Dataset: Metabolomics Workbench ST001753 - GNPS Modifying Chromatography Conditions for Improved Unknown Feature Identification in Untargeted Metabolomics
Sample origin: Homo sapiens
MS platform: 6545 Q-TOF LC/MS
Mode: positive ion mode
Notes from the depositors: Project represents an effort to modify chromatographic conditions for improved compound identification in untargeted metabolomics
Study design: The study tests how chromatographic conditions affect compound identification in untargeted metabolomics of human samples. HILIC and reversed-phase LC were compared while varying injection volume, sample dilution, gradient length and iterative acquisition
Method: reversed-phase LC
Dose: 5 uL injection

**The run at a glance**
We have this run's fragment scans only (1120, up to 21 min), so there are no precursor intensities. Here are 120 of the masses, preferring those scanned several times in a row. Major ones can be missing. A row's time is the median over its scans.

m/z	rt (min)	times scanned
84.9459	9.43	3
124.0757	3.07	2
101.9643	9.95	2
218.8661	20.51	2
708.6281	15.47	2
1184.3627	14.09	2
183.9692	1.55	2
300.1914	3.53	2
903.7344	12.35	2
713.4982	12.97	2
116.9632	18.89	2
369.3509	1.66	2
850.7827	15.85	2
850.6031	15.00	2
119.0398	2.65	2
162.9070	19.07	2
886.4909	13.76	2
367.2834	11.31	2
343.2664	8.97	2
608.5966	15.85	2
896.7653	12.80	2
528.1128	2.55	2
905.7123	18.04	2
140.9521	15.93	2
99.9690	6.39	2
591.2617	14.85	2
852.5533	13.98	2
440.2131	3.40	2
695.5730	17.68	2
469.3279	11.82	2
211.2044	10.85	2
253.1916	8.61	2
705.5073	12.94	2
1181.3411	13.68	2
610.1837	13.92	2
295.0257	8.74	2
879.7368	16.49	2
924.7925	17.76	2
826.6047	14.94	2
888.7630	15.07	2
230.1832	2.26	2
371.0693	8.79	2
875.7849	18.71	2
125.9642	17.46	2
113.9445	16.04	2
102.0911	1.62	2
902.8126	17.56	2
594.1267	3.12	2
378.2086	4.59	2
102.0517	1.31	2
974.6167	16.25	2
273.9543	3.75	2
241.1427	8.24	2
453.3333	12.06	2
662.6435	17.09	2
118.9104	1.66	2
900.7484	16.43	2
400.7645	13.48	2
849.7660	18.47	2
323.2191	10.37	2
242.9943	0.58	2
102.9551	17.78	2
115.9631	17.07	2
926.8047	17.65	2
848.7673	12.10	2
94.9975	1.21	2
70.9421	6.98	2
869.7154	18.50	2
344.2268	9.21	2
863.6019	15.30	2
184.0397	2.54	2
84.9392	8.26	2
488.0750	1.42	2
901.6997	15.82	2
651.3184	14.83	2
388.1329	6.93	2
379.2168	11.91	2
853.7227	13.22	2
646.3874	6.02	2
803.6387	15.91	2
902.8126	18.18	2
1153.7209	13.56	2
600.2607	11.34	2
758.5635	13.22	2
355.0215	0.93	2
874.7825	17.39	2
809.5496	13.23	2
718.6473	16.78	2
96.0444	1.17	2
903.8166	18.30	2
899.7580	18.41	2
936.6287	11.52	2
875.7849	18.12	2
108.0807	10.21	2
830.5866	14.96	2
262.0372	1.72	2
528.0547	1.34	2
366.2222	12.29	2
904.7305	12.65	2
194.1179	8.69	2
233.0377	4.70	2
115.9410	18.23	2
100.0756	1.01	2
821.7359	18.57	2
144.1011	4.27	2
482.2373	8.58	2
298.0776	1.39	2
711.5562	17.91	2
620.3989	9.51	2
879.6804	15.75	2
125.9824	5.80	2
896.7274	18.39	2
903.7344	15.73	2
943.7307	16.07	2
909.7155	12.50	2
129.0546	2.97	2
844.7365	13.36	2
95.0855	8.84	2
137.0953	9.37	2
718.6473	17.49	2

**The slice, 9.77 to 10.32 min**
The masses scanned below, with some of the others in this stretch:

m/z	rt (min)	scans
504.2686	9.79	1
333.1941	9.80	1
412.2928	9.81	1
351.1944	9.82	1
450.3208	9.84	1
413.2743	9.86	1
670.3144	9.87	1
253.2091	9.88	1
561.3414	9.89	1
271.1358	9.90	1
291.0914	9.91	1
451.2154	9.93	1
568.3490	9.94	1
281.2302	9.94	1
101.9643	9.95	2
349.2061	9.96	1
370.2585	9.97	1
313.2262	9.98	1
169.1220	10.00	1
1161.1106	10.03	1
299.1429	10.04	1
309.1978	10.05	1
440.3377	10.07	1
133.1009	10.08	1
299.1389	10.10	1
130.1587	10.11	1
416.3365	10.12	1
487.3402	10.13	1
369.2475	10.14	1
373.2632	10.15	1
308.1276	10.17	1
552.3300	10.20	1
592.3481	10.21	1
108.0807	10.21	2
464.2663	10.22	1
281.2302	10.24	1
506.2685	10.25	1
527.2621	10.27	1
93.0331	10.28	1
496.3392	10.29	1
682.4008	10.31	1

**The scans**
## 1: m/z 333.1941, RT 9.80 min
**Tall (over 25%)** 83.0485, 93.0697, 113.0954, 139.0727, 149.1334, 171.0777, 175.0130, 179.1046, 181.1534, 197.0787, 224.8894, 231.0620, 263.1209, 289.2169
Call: Fragments with one fitting formula: 149.1334 C11H17+, 93.0697 C7H9+.

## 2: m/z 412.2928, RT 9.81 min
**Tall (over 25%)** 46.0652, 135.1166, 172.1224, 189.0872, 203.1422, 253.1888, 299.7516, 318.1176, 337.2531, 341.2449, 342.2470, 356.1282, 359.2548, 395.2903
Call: Fragments with one fitting formula: 135.1166 C10H15+, 46.0652 C2H8N+.

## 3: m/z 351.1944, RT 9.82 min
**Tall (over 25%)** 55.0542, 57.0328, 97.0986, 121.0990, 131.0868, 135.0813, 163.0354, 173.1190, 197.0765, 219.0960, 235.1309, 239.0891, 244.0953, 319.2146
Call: Fragments with one fitting formula: 135.0813 C9H11O+, 57.0328 C3H5O+, 55.0542 C4H7+.

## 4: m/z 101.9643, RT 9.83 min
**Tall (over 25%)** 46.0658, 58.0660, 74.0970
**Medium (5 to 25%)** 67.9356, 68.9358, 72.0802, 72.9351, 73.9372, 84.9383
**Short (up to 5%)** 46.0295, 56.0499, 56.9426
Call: Losses from the precursor: NH3 to 84.9383.

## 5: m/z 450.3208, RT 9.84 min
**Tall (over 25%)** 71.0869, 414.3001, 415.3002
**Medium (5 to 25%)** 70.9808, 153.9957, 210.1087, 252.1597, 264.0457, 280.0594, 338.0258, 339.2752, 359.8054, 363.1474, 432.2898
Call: Best ion formula, uncertain: C26H44NO5+. Much of the strong signal is not assigned to this ion.

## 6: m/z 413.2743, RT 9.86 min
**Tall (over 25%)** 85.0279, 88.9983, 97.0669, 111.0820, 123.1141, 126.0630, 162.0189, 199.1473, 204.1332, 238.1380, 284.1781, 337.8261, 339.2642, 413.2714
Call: Fragments with one fitting formula: 85.0279 C4H5O2+.

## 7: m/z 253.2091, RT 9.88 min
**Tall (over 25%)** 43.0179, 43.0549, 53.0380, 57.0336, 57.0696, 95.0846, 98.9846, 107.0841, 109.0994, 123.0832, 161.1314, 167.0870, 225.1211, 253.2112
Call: Fragments with one fitting formula: 53.0380 C4H5+, 43.0549 C3H7+, 43.0179 C2H3O+.

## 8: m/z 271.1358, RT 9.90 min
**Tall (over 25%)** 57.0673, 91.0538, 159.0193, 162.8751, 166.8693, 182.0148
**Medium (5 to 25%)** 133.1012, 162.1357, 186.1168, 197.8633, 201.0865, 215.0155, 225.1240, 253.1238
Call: Losses from the precursor: H2O to 253.1238. Fragments with one fitting formula: 133.1012 C10H13+, 91.0538 C7H7+. Possible markers: 91.0538 (benzyl or tropylium).

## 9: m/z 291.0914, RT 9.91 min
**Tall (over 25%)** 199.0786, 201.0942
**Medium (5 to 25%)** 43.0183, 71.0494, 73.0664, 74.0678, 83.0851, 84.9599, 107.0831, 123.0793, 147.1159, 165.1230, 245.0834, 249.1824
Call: Ranked ion formulas (unconfirmed): C13H15N4O2S+, score 0.36. Fragments with one fitting formula: 83.0851 C6H11+, 43.0183 C2H3O+.

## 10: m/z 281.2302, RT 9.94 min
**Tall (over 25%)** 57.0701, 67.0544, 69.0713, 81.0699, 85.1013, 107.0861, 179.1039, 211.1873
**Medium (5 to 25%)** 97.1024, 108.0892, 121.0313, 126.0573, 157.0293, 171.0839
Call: Fragments with one fitting formula: 107.0861 C8H11+, 85.1013 C6H13+, 81.0699 C6H9+, 67.0544 C5H7+, 57.0701 C4H9+.

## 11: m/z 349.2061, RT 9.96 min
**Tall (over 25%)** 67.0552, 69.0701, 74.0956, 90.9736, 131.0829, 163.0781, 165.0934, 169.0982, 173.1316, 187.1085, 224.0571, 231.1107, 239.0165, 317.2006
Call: Fragments with one fitting formula: 74.0956 C4H12N+, 69.0701 C5H9+, 67.0552 C5H7+.

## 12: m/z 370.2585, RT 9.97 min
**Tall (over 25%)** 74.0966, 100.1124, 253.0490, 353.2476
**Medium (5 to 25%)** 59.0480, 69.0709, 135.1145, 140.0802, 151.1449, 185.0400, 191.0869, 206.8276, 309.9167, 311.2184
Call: Best ion formula, uncertain: C20H36NO5+. Much of the strong signal is not assigned to this ion.

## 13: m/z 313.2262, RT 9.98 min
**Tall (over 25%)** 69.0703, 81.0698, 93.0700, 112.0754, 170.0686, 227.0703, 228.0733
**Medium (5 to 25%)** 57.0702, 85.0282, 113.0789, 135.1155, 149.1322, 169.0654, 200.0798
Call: Fragments with one fitting formula: 149.1322 C11H17+, 93.0700 C7H9+, 85.0282 C4H5O2+, 81.0698 C6H9+, 69.0703 C5H9+, 57.0702 C4H9+.

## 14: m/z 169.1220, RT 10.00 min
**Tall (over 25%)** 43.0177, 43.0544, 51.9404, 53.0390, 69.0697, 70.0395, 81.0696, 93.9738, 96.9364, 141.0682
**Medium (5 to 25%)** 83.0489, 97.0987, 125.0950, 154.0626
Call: Likely formula C10H16O2 ([M+H]+, ion C10H17O2+). Much of the strong signal is not assigned to this ion.

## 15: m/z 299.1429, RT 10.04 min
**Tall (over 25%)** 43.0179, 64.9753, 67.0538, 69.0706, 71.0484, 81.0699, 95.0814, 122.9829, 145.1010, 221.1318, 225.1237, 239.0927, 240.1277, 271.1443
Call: Ranked ion formulas (unconfirmed): C15H24O4P+, score 0.12. Fragments with one fitting formula: 145.1010 C11H13+, 81.0699 C6H9+, 69.0706 C5H9+, 67.0538 C5H7+, 43.0179 C2H3O+.

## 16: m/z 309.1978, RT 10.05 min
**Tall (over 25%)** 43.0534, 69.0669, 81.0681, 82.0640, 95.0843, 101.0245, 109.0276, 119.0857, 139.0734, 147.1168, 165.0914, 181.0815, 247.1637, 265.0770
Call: Fragments with one fitting formula: 147.1168 C11H15+, 119.0857 C9H11+, 43.0534 C3H7+.

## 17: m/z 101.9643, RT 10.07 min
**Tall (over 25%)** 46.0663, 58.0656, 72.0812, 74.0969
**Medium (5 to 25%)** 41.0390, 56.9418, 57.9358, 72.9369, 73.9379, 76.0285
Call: Losses from the precursor: CH3NO to 56.9418.

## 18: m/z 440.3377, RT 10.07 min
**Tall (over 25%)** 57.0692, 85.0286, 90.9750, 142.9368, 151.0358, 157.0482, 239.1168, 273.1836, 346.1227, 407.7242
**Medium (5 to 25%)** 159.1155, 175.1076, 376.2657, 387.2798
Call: Best ion formula, uncertain: C25H46NO5+.

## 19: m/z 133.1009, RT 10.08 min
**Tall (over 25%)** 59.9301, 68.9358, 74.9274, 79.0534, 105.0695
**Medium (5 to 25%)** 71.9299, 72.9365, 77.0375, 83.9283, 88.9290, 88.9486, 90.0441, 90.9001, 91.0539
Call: Composition C10H13+; not identified further. Much of the strong signal is not assigned to this ion.

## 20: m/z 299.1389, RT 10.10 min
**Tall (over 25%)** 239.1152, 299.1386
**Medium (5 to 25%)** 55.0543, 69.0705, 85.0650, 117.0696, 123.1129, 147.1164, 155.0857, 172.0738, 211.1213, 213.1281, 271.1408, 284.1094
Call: Likely formula C17H18N2O3 ([M+H]+, ion C17H19N2O3+).

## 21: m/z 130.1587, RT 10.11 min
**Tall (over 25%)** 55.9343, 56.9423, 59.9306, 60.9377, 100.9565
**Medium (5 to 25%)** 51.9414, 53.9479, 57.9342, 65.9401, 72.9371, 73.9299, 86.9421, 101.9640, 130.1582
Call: Best ion formula, uncertain: C8H20N+. Much of the strong signal is not assigned to this ion.

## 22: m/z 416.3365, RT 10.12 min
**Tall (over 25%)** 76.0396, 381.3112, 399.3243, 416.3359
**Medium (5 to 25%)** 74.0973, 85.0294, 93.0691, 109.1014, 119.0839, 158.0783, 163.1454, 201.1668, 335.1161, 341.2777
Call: Best ion formula, uncertain: C23H46NO5+. The call may need more than this one scan.

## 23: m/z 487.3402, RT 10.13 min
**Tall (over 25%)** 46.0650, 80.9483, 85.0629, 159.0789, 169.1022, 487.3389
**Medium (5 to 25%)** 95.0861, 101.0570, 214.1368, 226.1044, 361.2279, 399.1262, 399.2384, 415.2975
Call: Fragments with one fitting formula: 169.1022 C13H13+, 95.0861 C7H11+, 46.0650 C2H8N+.

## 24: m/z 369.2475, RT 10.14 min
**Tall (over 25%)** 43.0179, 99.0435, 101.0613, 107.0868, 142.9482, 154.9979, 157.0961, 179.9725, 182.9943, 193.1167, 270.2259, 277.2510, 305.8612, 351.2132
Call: Fragments with one fitting formula: 43.0179 C2H3O+.

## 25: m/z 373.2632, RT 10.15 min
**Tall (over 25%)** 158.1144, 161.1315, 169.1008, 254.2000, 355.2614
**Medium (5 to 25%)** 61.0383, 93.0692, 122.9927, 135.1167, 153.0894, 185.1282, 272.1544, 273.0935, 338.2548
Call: Fragments with one fitting formula: 169.1008 C13H13+, 135.1167 C10H15+, 93.0692 C7H9+.

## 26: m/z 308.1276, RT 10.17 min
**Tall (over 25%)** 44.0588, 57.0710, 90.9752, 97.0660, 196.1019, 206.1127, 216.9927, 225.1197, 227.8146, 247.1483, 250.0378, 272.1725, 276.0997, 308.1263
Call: Losses from the precursor: CH4O to 276.0997. Fragments with one fitting formula: 57.0710 C4H9+.

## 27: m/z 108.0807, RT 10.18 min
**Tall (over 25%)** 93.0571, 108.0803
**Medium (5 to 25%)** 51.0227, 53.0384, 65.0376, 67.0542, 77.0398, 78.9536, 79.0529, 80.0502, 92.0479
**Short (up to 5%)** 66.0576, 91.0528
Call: Composition C7H10N+; not identified further.
Assigned peaks:
108.0803: C7H10N+ precursor
93.0571: C6H7N+•
80.0502: C5H6N+ loss of C2H4
79.0529: C6H7+ loss of CH3N
67.0542: C5H7+ loss of C2H3N
65.0376: C5H5+ loss of C2H5N
53.0384: C4H5+ loss of C3H5N
51.0227: C4H3+ loss of C3H7N

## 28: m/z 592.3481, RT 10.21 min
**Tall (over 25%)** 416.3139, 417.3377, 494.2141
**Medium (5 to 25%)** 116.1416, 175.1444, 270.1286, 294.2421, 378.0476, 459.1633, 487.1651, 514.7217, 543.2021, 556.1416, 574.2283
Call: Best ion formula, uncertain: C32H50NO9+.

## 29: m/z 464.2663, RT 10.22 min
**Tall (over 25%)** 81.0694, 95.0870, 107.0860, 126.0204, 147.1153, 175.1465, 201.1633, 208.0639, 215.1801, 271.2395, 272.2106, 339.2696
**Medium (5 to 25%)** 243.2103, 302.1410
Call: Fragments with one fitting formula: 107.0860 C8H11+, 81.0694 C6H9+.

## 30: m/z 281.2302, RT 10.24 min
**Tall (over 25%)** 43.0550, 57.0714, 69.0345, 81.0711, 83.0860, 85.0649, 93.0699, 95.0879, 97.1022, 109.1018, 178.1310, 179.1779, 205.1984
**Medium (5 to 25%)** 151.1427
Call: Fragments with one fitting formula: 109.1018 C8H13+, 97.1022 C7H13+, 93.0699 C7H9+, 83.0860 C6H11+, 69.0345 C4H5O+, 43.0550 C3H7+.

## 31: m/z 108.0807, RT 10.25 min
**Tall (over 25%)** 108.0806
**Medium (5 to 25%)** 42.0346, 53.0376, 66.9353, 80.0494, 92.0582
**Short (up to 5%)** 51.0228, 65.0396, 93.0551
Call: Likely formula C7H9N ([M+H]+, ion C7H10N+).
Assigned peaks:
108.0806: C7H10N+ precursor
80.0494: C5H6N+ loss of C2H4
65.0396: C5H5+ loss of C2H5N
53.0376: C4H5+ loss of C3H5N
51.0228: C4H3+ loss of C3H7N
42.0346: C2H4N+ loss of C5H6
Possible structures for C7H9N [M+H]+ (probability):
3-ethylpyridine, CCc1cccnc1: 27%
2,6-Dimethylpyridine, Cc1cccc(C)n1: 11%
other: 62%

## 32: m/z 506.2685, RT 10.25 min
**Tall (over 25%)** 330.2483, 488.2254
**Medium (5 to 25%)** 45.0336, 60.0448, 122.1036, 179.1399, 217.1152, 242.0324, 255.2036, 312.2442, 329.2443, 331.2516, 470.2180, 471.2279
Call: Fragments with one fitting formula: 60.0448 C2H6NO+, 45.0336 C2H5O+.

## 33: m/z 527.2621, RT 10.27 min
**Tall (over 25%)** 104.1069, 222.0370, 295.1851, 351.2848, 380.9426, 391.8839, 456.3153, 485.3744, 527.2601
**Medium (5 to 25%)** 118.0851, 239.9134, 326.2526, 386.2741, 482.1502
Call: Fragments with one fitting formula: 118.0851 C5H12NO2+, 104.1069 C5H14NO+. Possible markers: 104.1069 (choline).

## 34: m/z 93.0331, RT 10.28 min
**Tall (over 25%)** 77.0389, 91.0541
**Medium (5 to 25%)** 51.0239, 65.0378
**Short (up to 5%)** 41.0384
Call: Composition C6H5O+; not identified further.

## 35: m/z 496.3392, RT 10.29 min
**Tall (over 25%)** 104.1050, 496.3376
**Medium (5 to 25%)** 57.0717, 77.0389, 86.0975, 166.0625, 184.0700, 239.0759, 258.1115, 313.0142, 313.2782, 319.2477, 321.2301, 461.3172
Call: Best ion formula, uncertain: C24H51NO7P+.

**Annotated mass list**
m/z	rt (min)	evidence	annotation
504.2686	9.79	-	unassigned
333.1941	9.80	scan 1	unassigned
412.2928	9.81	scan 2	unassigned
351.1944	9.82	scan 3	unassigned
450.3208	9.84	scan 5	tentatively C26H44NO5+ (the spectrum may be mixed)
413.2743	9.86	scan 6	unassigned
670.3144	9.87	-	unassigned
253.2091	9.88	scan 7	unassigned
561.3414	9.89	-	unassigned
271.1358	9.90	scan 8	unassigned
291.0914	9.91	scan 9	unassigned
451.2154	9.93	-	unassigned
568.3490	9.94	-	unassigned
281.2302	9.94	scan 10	unassigned
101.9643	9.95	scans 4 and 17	unassigned
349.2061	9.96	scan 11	unassigned
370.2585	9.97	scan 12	tentatively C20H36NO5+ (the spectrum may be mixed)
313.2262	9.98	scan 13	unassigned
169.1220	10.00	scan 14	probably C10H16O2 [M+H]+ (the spectrum may be mixed)
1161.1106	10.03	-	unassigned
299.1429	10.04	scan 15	unassigned
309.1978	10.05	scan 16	unassigned
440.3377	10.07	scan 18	tentatively C25H46NO5+
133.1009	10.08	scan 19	probably C10H13+ (the spectrum may be mixed)
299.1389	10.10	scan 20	probably C17H18N2O3 [M+H]+
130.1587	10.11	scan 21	tentatively C8H20N+ (the spectrum may be mixed)
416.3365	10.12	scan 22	tentatively C23H46NO5+
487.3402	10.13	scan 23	unassigned
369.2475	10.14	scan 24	unassigned
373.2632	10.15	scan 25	unassigned
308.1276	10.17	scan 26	unassigned
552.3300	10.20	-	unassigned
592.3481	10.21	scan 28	tentatively C32H50NO9+
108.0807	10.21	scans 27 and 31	probably C7H9N [M+H]+
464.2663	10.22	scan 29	unassigned
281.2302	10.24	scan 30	unassigned
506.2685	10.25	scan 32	unassigned
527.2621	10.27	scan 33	unassigned
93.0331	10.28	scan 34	probably C6H5O+
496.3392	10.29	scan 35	tentatively C24H51NO7P+
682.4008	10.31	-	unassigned